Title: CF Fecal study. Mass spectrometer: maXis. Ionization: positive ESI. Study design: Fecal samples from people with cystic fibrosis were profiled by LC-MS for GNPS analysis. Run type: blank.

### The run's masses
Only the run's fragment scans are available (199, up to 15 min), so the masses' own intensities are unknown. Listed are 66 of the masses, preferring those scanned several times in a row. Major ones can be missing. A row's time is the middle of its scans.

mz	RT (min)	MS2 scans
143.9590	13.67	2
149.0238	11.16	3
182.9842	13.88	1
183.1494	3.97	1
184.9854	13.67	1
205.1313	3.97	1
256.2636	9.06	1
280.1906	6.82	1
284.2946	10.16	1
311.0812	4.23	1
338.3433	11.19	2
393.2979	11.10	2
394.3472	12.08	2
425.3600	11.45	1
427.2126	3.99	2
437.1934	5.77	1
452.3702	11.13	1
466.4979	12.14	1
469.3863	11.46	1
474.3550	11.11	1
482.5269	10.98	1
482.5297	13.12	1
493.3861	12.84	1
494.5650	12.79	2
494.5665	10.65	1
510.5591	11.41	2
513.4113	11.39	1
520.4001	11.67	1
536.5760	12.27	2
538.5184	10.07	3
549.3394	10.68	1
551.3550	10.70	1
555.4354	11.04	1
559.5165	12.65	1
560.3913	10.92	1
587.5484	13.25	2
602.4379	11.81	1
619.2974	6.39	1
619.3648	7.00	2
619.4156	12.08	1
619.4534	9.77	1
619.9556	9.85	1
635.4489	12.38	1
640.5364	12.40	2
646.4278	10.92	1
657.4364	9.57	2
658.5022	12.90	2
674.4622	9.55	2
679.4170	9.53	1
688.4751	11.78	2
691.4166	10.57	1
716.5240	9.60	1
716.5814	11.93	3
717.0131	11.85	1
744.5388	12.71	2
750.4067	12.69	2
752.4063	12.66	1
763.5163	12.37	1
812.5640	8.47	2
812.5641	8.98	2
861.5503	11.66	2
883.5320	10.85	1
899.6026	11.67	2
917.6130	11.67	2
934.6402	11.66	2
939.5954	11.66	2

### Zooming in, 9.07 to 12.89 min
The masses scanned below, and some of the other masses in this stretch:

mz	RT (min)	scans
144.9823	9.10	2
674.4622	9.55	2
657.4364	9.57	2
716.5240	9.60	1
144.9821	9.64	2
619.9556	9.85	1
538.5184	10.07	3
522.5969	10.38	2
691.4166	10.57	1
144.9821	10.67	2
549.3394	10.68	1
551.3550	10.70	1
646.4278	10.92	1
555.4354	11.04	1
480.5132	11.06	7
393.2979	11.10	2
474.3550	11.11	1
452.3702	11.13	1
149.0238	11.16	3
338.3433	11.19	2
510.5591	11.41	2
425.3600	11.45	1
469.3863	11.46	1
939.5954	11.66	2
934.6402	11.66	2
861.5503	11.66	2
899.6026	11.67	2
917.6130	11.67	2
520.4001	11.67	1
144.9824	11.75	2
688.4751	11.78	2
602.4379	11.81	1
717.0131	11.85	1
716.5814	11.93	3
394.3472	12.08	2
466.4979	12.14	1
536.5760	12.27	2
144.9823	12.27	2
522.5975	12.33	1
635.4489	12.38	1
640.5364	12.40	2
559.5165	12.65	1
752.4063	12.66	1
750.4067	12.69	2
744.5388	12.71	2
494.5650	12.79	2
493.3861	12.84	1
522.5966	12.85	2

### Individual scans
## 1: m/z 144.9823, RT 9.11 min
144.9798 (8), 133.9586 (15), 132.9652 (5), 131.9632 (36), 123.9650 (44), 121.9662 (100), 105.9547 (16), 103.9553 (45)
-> Likely inorganic or metal-containing ion. Estimated probability 0.80.

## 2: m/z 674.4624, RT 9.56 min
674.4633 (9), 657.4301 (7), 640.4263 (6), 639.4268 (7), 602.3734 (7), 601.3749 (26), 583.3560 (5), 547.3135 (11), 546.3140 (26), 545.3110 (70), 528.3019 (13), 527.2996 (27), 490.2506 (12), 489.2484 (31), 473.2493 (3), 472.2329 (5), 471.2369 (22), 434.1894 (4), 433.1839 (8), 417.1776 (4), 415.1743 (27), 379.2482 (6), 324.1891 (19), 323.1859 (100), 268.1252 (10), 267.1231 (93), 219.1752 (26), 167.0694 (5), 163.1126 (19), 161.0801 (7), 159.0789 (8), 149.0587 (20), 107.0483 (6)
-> Likely CC(C)(C)c1cc(CCC(=O)OCC(CO)(CO)COC(=O)CCc2cc(C(C)(C)C)c(O)c(C(C)(C)C)c2)cc(C(C)(C)C)c1O (C39H60O8, [M+NH4]+). Estimated probability 0.72. Class: Benzene and substituted derivatives.
Candidates for C39H60O8 [M+NH4]+, with the chance of each:
CC(C)(C)c1cc(CCC(=O)OCC(CO)(CO)COC(=O)CCc2cc(C(C)(C)C)c(O)c(C(C)(C)C)c2)cc(C(C)(C)C)c1O: 72%
something else: 28%
Peak assignments:
674.4633: C39H64NO8+ precursor
639.4268: C39H59O7+ (H2O + NH3 lost)
601.3749: C35H53O8+ (C4H11N lost)
545.3110: C31H45O8+
489.2484: C27H37O8+
433.1839: C23H29O8+
379.2482: C22H35O5+
323.1859: C18H27O5+
267.1231: C14H19O5+
219.1752: C15H23O+
167.0694: C9H11O3+
163.1126: C11H15O+
161.0801: C7H13O4+
149.0587: C9H9O2+
107.0483: C7H7O+ hydroxybenzyl

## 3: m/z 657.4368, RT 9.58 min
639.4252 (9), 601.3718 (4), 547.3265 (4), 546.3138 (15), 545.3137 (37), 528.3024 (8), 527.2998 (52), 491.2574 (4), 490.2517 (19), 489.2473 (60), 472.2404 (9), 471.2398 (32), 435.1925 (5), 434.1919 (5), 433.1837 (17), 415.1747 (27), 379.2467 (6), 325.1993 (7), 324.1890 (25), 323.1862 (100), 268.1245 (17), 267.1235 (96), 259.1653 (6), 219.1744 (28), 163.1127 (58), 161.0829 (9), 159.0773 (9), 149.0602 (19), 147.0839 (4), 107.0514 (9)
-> Elutes with scan 2, and together they fit one molecule, C39H60O8, as [M+NH4]+ there and [M+H]+ here. [M+H]+ of C39H60O8; best candidate, uncertain: CC(C)(C)c1cc(CCC(=O)OCC(CO)(CO)COC(=O)CCc2cc(C(C)(C)C)c(O)c(C(C)(C)C)c2)cc(C(C)(C)C)c1O. Estimated probability 0.62. Class: Benzene and substituted derivatives.
Candidates for C39H60O8 [M+H]+, with the chance of each:
CC(C)(C)c1cc(CCC(=O)OCC(CO)(CO)COC(=O)CCc2cc(C(C)(C)C)c(O)c(C(C)(C)C)c2)cc(C(C)(C)C)c1O: 62%
CC(C)(C)c1cc(CCC(=O)OCC(C)(COC(=O)CCc2cc(C(C)(C)C)c(O)c(C(C)(C)C)c2)C(O)O)cc(C(C)(C)C)c1O: 7%
something else: 31%
Peak assignments:
639.4252: C39H59O7+ (H2O lost)
601.3718: C35H53O8+ (C4H8 lost)
547.3265: C31H47O8+
545.3137: C31H45O8+
527.2998: C31H43O7+
489.2473: C27H37O8+
471.2398: C27H35O7+
433.1837: C23H29O8+
415.1747: C23H27O7+
379.2467: C22H35O5+
325.1993: C18H29O5+
323.1862: C18H27O5+
267.1235: C14H19O5+
219.1744: C15H23O+
149.0602: C9H9O2+

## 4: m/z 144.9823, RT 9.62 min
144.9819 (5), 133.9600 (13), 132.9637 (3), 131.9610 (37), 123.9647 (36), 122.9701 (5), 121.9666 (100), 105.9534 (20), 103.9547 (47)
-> Likely inorganic or metal-containing ion. Estimated probability 0.80.

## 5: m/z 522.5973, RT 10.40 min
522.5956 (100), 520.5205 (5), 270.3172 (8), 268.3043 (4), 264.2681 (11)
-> Ion formula C36H76N+; adduct and structure open.

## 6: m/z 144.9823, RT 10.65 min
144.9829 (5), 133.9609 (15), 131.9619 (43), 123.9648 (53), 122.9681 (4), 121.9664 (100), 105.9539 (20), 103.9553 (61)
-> Likely inorganic or metal-containing ion. Estimated probability 0.80.

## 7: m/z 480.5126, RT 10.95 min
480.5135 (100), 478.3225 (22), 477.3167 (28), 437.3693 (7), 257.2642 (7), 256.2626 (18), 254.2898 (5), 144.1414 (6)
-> Tentative composition C32H66NO+.

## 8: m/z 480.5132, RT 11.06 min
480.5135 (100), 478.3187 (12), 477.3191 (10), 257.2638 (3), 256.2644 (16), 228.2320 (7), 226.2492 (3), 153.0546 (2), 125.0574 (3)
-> [M+H]+ of C32H65NO; a weak lead is N-tetradecyloctadecanamide, CCCCCCCCCCCCCCCCCC(=O)NCCCCCCCCCCCCCC or something close to it.

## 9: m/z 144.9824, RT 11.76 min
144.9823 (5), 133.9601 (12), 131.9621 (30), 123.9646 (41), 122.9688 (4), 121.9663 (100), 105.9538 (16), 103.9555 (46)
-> Likely inorganic or metal-containing ion. Estimated probability 0.80.

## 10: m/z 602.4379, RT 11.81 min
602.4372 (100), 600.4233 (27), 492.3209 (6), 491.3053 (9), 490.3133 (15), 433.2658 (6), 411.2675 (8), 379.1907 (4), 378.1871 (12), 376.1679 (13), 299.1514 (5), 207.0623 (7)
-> Tentative composition C34H61NNaO6+.

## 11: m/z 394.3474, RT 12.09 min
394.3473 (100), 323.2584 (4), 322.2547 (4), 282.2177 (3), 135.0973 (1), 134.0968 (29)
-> Likely DODPA, CC(C)(C)CC(C)(C)c1ccc(Nc2ccc(C(C)(C)CC(C)(C)C)cc2)cc1 (C28H43N, [M+H]+). Estimated probability 0.71. Class: Benzene and substituted derivatives.
Candidates for C28H43N [M+H]+, with the chance of each:
DODPA, CC(C)(C)CC(C)(C)c1ccc(Nc2ccc(C(C)(C)CC(C)(C)C)cc2)cc1: 71%
CCCCCC(C)(C)c1ccc(Nc2ccc(C(C)(C)CCCCC)cc2)cc1: 12%
CCC(C)(C)C(C)(C)c1ccc(Nc2ccc(C(C)(C)C(C)(C)CC)cc2)cc1: 4%
something else: 13%
Peak assignments:
394.3473: C28H44N+ precursor
323.2584: C23H33N+•
134.0968: C9H12N+

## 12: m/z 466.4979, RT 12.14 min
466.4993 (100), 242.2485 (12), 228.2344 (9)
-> Tentative composition C31H64NO+. Estimated probability 0.73.
Peak assignments:
466.4993: C31H64NO+ precursor
242.2485: C15H32NO+

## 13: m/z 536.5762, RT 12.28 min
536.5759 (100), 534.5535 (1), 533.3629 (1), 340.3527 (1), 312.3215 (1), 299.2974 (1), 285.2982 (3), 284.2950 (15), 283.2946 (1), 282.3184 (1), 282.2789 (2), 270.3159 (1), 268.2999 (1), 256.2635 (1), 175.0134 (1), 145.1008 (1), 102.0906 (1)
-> [M+H]+ of C36H73NO; a weak lead is N-octadecyloctadecanamide, CCCCCCCCCCCCCCCCCCNC(=O)CCCCCCCCCCCCCCCCC or something close to it. Estimated probability 0.64.
Peak assignments:
536.5759: C36H74NO+ precursor
284.2950: C18H38NO+
282.2789: C18H36NO+
270.3159: C18H40N+
268.2999: C18H38N+
256.2635: C16H34NO+
102.0906: C5H12NO+

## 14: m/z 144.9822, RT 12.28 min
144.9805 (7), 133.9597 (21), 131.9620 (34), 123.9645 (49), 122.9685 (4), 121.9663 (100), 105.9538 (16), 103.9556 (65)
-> Likely inorganic or metal-containing ion. Estimated probability 0.80.

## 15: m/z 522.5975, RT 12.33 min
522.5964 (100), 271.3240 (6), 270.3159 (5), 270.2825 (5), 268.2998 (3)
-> Ion formula C36H76N+; adduct and structure open.

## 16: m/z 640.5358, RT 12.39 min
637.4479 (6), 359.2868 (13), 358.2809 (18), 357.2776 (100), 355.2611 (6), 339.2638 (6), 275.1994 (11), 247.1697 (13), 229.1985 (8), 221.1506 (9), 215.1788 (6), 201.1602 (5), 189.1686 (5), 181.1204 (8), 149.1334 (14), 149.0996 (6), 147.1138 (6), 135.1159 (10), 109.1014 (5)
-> No formula scored well. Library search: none.

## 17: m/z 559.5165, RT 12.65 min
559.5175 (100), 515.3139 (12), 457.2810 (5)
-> Ion formula C34H68N2NaO2+; adduct and structure open. Another ion of the same compound would help confirm this.

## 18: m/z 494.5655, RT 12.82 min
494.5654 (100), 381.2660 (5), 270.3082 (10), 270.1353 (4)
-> Ion formula C34H72N+; adduct and structure open. A better scan would help confirm this.

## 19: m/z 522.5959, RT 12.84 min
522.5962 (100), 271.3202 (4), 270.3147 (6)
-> Ion formula C36H76N+; adduct and structure open. Estimated probability 0.97. Class: Organonitrogen compounds. A better scan would help confirm this.
Peak assignments:
522.5962: C36H76N+ precursor
270.3147: C18H40N+

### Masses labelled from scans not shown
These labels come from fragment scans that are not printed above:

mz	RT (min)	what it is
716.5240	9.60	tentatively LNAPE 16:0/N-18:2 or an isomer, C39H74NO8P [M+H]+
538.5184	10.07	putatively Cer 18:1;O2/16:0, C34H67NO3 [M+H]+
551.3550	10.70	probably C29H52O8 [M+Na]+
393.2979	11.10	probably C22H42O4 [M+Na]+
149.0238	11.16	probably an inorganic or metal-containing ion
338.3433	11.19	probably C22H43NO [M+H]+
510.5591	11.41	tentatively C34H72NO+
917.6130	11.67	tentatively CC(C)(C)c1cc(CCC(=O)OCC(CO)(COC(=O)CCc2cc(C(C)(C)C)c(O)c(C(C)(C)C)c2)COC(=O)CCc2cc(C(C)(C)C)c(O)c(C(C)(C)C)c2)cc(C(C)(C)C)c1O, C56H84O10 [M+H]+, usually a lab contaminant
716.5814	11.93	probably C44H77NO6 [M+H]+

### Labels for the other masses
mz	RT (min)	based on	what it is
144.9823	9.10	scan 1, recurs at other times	probably an inorganic or metal-containing ion (perhaps background, or a peak's tail)
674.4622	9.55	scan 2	likely CC(C)(C)c1cc(CCC(=O)OCC(CO)(CO)COC(=O)CCc2cc(C(C)(C)C)c(O)c(C(C)(C)C)c2)cc(C(C)(C)C)c1O, C39H60O8 [M+NH4]+, usually a lab contaminant
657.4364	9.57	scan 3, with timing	probably [M+H]+ of the molecule that gives 674.4622 (C39H60O8), usually a lab contaminant
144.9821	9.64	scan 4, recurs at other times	probably an inorganic or metal-containing ion (perhaps background, or a peak's tail)
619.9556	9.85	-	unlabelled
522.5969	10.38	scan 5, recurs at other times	probably C36H76N+ (perhaps background, or a peak's tail)
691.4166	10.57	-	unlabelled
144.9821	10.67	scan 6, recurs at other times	probably an inorganic or metal-containing ion (perhaps background, or a peak's tail)
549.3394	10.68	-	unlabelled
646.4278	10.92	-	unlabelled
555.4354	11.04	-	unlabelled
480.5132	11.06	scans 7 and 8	tentatively N-tetradecyloctadecanamide or an isomer, C32H65NO [M+H]+, usually a lab contaminant
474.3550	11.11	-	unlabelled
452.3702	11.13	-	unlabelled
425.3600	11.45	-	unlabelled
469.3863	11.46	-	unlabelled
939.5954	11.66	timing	probably [M+Na]+ of the molecule that gives 917.6130 (C56H84O10), usually a lab contaminant
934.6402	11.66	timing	probably [M+NH4]+ of the molecule that gives 917.6130 (C56H84O10), usually a lab contaminant
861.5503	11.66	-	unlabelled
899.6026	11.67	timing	probably [M+H-H2O]+ of the molecule that gives 917.6130 (C56H84O10), usually a lab contaminant
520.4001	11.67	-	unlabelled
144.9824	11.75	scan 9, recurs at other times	probably an inorganic or metal-containing ion (perhaps background, or a peak's tail)
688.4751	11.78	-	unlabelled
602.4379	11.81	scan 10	tentatively C34H61NNaO6+
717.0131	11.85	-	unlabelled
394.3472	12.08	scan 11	likely DODPA, C28H43N [M+H]+, usually a lab contaminant
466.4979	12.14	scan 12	tentatively C31H64NO+
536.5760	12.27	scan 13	tentatively N-octadecyloctadecanamide or an isomer, C36H73NO [M+H]+, usually a lab contaminant
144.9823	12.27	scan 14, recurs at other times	probably an inorganic or metal-containing ion (perhaps background, or a peak's tail)
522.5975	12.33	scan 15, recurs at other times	probably C36H76N+ (perhaps background, or a peak's tail)
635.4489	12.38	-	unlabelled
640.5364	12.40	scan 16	unlabelled
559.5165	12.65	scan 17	probably C34H68N2NaO2+
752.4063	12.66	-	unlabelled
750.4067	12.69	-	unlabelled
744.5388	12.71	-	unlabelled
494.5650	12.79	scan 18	probably C34H72N+
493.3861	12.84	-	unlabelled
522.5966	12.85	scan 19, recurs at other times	probably C36H76N+ (perhaps background, or a peak's tail)

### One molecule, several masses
- At 9.55 min, 2 masses probably come from one molecule, likely CC(C)(C)c1cc(CCC(=O)OCC(CO)(CO)COC(=O)CCc2cc(C(C)(C)C)c(O)c(C(C)(C)C)c2)cc(C(C)(C)C)c1O (C39H60O8), usually a lab contaminant: 674.4622 [M+NH4]+ and 657.4364 [M+H]+.
- At 11.67 min, 4 masses probably come from one molecule, tentatively CC(C)(C)c1cc(CCC(=O)OCC(CO)(COC(=O)CCc2cc(C(C)(C)C)c(O)c(C(C)(C)C)c2)COC(=O)CCc2cc(C(C)(C)C)c(O)c(C(C)(C)C)c2)cc(C(C)(C)C)c1O (C56H84O10), usually a lab contaminant: 917.6130 [M+H]+, 939.5954 [M+Na]+, 934.6402 [M+NH4]+ and 899.6026 [M+H-H2O]+.